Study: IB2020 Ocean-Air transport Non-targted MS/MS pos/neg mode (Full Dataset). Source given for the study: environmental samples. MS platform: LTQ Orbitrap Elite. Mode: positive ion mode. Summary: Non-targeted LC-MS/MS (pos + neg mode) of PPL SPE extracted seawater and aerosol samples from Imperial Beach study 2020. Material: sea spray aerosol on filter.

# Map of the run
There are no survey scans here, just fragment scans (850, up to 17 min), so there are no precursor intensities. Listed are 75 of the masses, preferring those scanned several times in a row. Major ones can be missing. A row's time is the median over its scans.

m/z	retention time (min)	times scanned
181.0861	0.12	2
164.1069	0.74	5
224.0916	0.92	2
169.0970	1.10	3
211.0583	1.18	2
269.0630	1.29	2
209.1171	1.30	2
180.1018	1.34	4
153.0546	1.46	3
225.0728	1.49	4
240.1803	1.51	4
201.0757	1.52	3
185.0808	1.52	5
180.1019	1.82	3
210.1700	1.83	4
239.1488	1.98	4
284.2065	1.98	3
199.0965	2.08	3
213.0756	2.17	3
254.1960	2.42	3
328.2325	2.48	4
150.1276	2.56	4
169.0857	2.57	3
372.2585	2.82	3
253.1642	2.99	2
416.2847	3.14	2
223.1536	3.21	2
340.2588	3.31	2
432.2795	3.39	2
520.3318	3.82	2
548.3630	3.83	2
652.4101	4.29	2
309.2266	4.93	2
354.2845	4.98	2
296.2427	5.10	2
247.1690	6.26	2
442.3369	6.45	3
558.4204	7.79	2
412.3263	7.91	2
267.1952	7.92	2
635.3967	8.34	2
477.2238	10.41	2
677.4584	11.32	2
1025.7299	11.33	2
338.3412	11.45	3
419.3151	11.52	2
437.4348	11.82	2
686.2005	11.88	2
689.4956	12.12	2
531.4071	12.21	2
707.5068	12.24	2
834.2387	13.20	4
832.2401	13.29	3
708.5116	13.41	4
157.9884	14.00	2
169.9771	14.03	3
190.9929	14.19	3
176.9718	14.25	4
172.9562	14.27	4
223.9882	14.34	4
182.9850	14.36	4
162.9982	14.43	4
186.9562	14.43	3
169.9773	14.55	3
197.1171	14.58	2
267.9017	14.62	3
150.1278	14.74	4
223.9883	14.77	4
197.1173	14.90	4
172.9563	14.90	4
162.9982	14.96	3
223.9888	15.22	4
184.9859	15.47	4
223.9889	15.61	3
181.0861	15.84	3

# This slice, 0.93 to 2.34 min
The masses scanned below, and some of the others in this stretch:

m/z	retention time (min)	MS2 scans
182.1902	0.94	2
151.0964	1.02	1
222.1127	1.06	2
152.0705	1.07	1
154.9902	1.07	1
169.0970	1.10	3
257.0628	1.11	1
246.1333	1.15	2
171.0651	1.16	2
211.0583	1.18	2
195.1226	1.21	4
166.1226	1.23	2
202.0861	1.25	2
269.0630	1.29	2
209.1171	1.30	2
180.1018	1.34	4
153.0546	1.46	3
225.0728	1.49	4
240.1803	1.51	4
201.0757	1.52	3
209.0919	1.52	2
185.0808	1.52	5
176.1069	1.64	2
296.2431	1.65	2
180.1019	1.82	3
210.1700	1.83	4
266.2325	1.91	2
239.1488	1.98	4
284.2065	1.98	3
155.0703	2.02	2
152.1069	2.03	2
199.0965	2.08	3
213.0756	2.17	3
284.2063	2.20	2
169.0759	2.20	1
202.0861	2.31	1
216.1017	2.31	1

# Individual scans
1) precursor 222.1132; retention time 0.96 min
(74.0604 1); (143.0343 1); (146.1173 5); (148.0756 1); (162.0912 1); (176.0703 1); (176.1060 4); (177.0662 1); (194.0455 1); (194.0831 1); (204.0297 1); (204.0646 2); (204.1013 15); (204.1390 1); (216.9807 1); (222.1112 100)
Likely formula C12H15NO3 ([M+H]+, ion C12H16NO3+).
Peak assignments:
m/z 74.0604 C3H8NO+
m/z 162.0912 C10H12NO+
m/z 176.0703 C10H10NO2+
m/z 176.1060 C11H14NO+
m/z 204.1013 C12H14NO2+
m/z 222.1112 precursor

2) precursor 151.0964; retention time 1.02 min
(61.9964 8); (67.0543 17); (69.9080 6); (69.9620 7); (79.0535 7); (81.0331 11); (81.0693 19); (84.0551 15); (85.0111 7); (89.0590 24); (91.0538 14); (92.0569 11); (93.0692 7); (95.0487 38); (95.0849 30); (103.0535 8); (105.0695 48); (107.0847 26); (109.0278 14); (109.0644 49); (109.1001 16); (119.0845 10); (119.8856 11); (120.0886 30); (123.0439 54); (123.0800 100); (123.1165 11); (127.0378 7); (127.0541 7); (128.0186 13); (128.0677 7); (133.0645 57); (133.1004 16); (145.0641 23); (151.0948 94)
Ion formula C6H15O4+; adduct and structure open. This scan alone may not settle the call.

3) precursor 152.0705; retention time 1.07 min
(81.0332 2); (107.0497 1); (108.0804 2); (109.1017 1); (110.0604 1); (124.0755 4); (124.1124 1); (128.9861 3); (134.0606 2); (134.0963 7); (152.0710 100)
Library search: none. Formula: undetermined. Mass differences fit H2O to 134.0606, CO to 124.0755, C2H2O to 110.0604, CO2 to 108.0804. Fragments with one fitting formula: 124.0755 C7H10NO+, 110.0604 C6H8NO+, 108.0804 C7H10N+, 81.0332 C5H5O+.

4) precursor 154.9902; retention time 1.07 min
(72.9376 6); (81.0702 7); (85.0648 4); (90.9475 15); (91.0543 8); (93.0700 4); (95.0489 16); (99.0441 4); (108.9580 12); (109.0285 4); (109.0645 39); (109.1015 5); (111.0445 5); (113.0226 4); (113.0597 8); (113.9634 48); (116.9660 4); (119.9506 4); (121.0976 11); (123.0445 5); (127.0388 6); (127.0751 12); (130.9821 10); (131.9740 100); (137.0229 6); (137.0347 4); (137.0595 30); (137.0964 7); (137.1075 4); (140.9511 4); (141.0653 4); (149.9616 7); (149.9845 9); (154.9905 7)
Reads as inorganic or metal-containing ion.

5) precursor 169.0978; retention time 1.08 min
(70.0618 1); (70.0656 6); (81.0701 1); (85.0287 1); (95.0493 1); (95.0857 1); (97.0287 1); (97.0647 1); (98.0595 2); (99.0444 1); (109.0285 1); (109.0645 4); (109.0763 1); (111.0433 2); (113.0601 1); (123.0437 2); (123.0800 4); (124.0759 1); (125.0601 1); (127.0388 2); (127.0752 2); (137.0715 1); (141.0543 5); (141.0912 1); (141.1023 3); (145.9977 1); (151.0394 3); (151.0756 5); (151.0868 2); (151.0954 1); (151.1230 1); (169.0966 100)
Likely formula C8H12N2O2 ([M+H]+, ion C8H13N2O2+).
Peak assignments:
m/z 70.0656 C4H8N+
m/z 81.0701 C6H9+
m/z 85.0287 C4H5O2+
m/z 95.0493 C6H7O+
m/z 95.0857 C7H11+
m/z 97.0287 C5H5O2+
m/z 97.0647 C6H9O+
m/z 98.0595 C5H8NO+
m/z 99.0444 C5H7O2+
m/z 109.0285 C6H5O2+
m/z 109.0645 C7H9O+
m/z 109.0763 C6H9N2+
m/z 111.0433 C6H7O2+
m/z 113.0601 C6H9O2+
m/z 123.0437 C7H7O2+
m/z 124.0759 C7H10NO+
m/z 125.0601 C7H9O2+
m/z 127.0752 C7H11O2+
m/z 137.0715 C7H9N2O+
m/z 141.1023 C7H13N2O+
m/z 151.0868 C8H11N2O+
m/z 169.0966 precursor
Ranked candidates for C8H12N2O2 [M+H]+:
Cyclo(-Ala-Pro), CC1N=C(O)C2CCCN2C1=O, p=49%
COC1=NCC(=O)N2CCCC12, p=3%
other, p=48%

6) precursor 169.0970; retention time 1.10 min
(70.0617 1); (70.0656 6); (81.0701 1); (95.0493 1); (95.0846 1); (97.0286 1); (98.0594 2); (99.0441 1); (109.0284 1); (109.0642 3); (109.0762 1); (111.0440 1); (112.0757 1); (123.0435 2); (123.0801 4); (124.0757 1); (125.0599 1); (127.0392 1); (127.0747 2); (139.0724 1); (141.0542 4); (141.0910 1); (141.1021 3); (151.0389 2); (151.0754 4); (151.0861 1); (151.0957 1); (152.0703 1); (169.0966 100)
Likely formula C8H12N2O2 ([M+H]+, ion C8H13N2O2+).
Peak assignments:
m/z 70.0656 C4H8N+
m/z 81.0701 C6H9+
m/z 95.0493 C6H7O+
m/z 95.0846 C7H11+
m/z 97.0286 C5H5O2+
m/z 98.0594 C5H8NO+
m/z 99.0441 C5H7O2+
m/z 109.0284 C6H5O2+
m/z 109.0642 C7H9O+
m/z 109.0762 C6H9N2+
m/z 111.0440 C6H7O2+
m/z 112.0757 C6H10NO+
m/z 123.0435 C7H7O2+
m/z 124.0757 C7H10NO+
m/z 125.0599 C7H9O2+
m/z 127.0747 C7H11O2+
m/z 141.1021 C7H13N2O+
m/z 151.0861 C8H11N2O+
m/z 152.0703 C8H10NO2+
m/z 169.0966 precursor
Ranked candidates for C8H12N2O2 [M+H]+:
Cyclo(-Ala-Pro), CC1N=C(O)C2CCCN2C1=O, p=47%
other, p=53%

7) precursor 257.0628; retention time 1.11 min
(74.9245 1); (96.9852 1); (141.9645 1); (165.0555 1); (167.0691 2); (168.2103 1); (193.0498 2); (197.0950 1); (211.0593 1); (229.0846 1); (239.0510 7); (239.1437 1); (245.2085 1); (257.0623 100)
Ion formula probably C9H14NaO7+.

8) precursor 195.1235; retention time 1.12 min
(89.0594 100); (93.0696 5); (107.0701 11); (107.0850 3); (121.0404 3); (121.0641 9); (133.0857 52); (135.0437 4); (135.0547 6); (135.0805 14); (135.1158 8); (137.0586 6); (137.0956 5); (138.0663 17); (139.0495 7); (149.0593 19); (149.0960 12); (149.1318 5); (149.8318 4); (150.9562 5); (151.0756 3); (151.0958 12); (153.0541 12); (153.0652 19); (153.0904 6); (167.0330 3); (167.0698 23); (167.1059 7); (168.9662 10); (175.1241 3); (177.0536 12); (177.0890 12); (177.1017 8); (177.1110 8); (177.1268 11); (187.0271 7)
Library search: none. Formula: undetermined. Fragments with one fitting formula: 149.1318 C11H17+, 149.0960 C10H13O+, 137.0956 C9H13O+, 135.0805 C9H11O+, 133.0857 C6H13O3+, 107.0701 C4H11O3+, 89.0594 C4H9O2+. Commonly read as 133.0857 (polyethylene glycol unit), 89.0594 (polyethylene glycol unit), though other structures fit.

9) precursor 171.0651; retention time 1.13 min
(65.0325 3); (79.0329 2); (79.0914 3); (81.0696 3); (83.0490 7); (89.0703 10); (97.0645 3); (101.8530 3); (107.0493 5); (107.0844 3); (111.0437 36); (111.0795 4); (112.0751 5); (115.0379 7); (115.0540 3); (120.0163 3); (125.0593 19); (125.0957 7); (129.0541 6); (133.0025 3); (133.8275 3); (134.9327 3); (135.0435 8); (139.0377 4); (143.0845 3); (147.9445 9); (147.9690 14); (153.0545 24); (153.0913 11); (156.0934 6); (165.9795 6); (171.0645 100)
Likely formula C8H10O4 ([M+H]+, ion C8H11O4+).
Peak assignments:
m/z 81.0696 C6H9+
m/z 83.0490 C5H7O+
m/z 97.0645 C6H9O+
m/z 107.0493 C7H7O+
m/z 111.0437 C6H7O2+
m/z 115.0379 C5H7O3+
m/z 125.0593 C7H9O2+
m/z 129.0541 C6H9O3+
m/z 135.0435 C8H7O2+
m/z 139.0377 C7H7O3+
m/z 153.0545 C8H9O3+
m/z 171.0645 precursor

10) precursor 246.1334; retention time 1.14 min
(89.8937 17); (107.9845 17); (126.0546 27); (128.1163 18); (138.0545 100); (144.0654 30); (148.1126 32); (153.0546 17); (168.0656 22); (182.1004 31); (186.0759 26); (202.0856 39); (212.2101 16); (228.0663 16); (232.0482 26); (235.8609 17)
Ion formula probably C11H20NO5+.

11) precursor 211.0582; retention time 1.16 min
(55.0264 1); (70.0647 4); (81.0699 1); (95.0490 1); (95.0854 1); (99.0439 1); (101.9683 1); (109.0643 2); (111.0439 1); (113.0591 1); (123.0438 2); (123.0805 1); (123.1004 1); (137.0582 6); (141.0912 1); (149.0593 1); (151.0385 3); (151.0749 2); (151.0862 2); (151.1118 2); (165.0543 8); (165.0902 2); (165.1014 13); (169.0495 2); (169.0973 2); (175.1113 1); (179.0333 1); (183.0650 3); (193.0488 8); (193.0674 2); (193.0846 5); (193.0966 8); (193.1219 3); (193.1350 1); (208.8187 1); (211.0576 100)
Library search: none. Formula: undetermined. Mass differences fit C2H2O3 to 137.0582. Fragments with one fitting formula: 169.0495 C8H9O4+, 123.0438 C7H7O2+, 113.0591 C6H9O2+, 111.0439 C6H7O2+, 109.0643 C7H9O+, 99.0439 C5H7O2+, 95.0490 C6H7O+, 81.0699 C6H9+.

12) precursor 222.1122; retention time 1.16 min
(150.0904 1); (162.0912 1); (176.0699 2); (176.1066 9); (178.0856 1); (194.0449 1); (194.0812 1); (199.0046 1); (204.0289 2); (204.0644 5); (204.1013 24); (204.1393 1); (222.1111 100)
Likely formula C12H15NO3 ([M+H]+, ion C12H16NO3+).
Peak assignments:
m/z 176.0699 C10H10NO2+
m/z 176.1066 C11H14NO+
m/z 178.0856 C10H12NO2+
m/z 194.0812 C10H12NO3+
m/z 204.1013 C12H14NO2+
m/z 222.1111 precursor

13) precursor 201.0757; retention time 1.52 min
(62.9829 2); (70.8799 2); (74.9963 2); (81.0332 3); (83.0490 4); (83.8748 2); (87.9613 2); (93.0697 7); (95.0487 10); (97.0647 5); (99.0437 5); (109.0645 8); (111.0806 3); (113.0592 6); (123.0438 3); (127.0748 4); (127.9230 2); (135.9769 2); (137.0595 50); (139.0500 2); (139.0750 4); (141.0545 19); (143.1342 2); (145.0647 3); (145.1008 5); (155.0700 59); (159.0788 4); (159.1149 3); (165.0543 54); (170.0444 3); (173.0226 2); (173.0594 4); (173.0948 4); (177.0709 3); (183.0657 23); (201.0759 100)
Ion formula C9H13O5+; adduct and structure open.
Peak assignments:
m/z 81.0332 C5H5O+
m/z 83.0490 C5H7O+
m/z 93.0697 C7H9+
m/z 95.0487 C6H7O+
m/z 97.0647 C6H9O+
m/z 99.0437 C5H7O2+
m/z 109.0645 C7H9O+
m/z 111.0806 C7H11O+
m/z 113.0592 C6H9O2+
m/z 123.0438 C7H7O2+
m/z 127.0748 C7H11O2+
m/z 137.0595 C8H9O2+
m/z 139.0750 C8H11O2+
m/z 141.0545 C7H9O3+
m/z 155.0700 C8H11O3+
m/z 165.0543 C9H9O3+
m/z 183.0657 C9H11O4+
m/z 201.0759 precursor

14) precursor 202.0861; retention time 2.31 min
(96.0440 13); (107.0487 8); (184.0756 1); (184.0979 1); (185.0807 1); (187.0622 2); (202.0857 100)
Ion formula probably C12H12NO2+.
Peak assignments:
m/z 96.0440 C5H6NO+
m/z 107.0487 C7H7O+
m/z 184.0756 C12H10NO+
m/z 187.0622 C11H9NO2+•
m/z 202.0857 precursor
Ranked candidates for C12H11NO2 [M+H]+:
1-[(4-hydroxyphenyl)methyl]pyrrole-2-carbaldehyde, O=Cc1cccn1Cc1ccc(O)cc1, p=6%
4-(pyridin-3-yloxymethyl)phenol, Oc1ccc(COc2cccnc2)cc1, p=6%
1-[(4-hydroxyphenyl)methyl]pyridin-4-one, O=c1ccn(Cc2ccc(O)cc2)cc1, p=3%
other, p=85%

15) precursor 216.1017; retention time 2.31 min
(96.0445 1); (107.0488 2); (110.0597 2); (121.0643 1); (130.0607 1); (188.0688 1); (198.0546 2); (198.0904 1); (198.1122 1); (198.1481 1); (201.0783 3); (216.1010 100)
Ion formula C13H14NO2+; adduct and structure open.
Peak assignments:
m/z 96.0445 C5H6NO+
m/z 107.0488 C7H7O+
m/z 110.0597 C6H8NO+
m/z 121.0643 C8H9O+
m/z 198.0904 C13H12NO+
m/z 201.0783 C12H11NO2+•
m/z 216.1010 precursor

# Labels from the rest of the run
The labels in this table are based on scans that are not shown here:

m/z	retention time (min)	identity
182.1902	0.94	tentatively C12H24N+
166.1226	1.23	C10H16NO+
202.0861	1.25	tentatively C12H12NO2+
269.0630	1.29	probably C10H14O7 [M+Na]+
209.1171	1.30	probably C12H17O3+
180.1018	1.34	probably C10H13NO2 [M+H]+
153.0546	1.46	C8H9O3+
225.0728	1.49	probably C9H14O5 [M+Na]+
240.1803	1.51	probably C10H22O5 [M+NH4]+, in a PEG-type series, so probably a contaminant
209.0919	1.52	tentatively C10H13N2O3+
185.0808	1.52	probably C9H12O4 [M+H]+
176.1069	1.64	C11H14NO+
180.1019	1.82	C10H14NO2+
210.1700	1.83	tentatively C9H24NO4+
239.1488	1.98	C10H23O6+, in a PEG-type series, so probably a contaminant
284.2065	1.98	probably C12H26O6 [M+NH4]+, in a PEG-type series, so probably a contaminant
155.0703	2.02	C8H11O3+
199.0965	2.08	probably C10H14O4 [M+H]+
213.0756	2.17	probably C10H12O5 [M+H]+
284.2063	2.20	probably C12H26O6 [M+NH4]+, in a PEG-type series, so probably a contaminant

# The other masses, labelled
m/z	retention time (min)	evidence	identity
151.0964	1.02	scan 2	probably C6H15O4+
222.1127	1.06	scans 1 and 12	probably C12H15NO3 [M+H]+
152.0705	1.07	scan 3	unlabelled
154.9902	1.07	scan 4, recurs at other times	probably an inorganic or metal-containing ion (perhaps background, or a peak's tail)
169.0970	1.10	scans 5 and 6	probably C8H12N2O2 [M+H]+
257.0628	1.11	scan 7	tentatively C9H14NaO7+
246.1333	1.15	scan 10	tentatively C11H20NO5+
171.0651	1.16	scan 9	probably C8H10O4 [M+H]+
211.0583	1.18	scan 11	unlabelled
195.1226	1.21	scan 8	unlabelled
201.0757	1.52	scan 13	C9H13O5+
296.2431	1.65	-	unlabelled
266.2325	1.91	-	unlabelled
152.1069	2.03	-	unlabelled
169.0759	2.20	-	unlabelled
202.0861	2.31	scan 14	tentatively C12H12NO2+
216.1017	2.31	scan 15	C13H14NO2+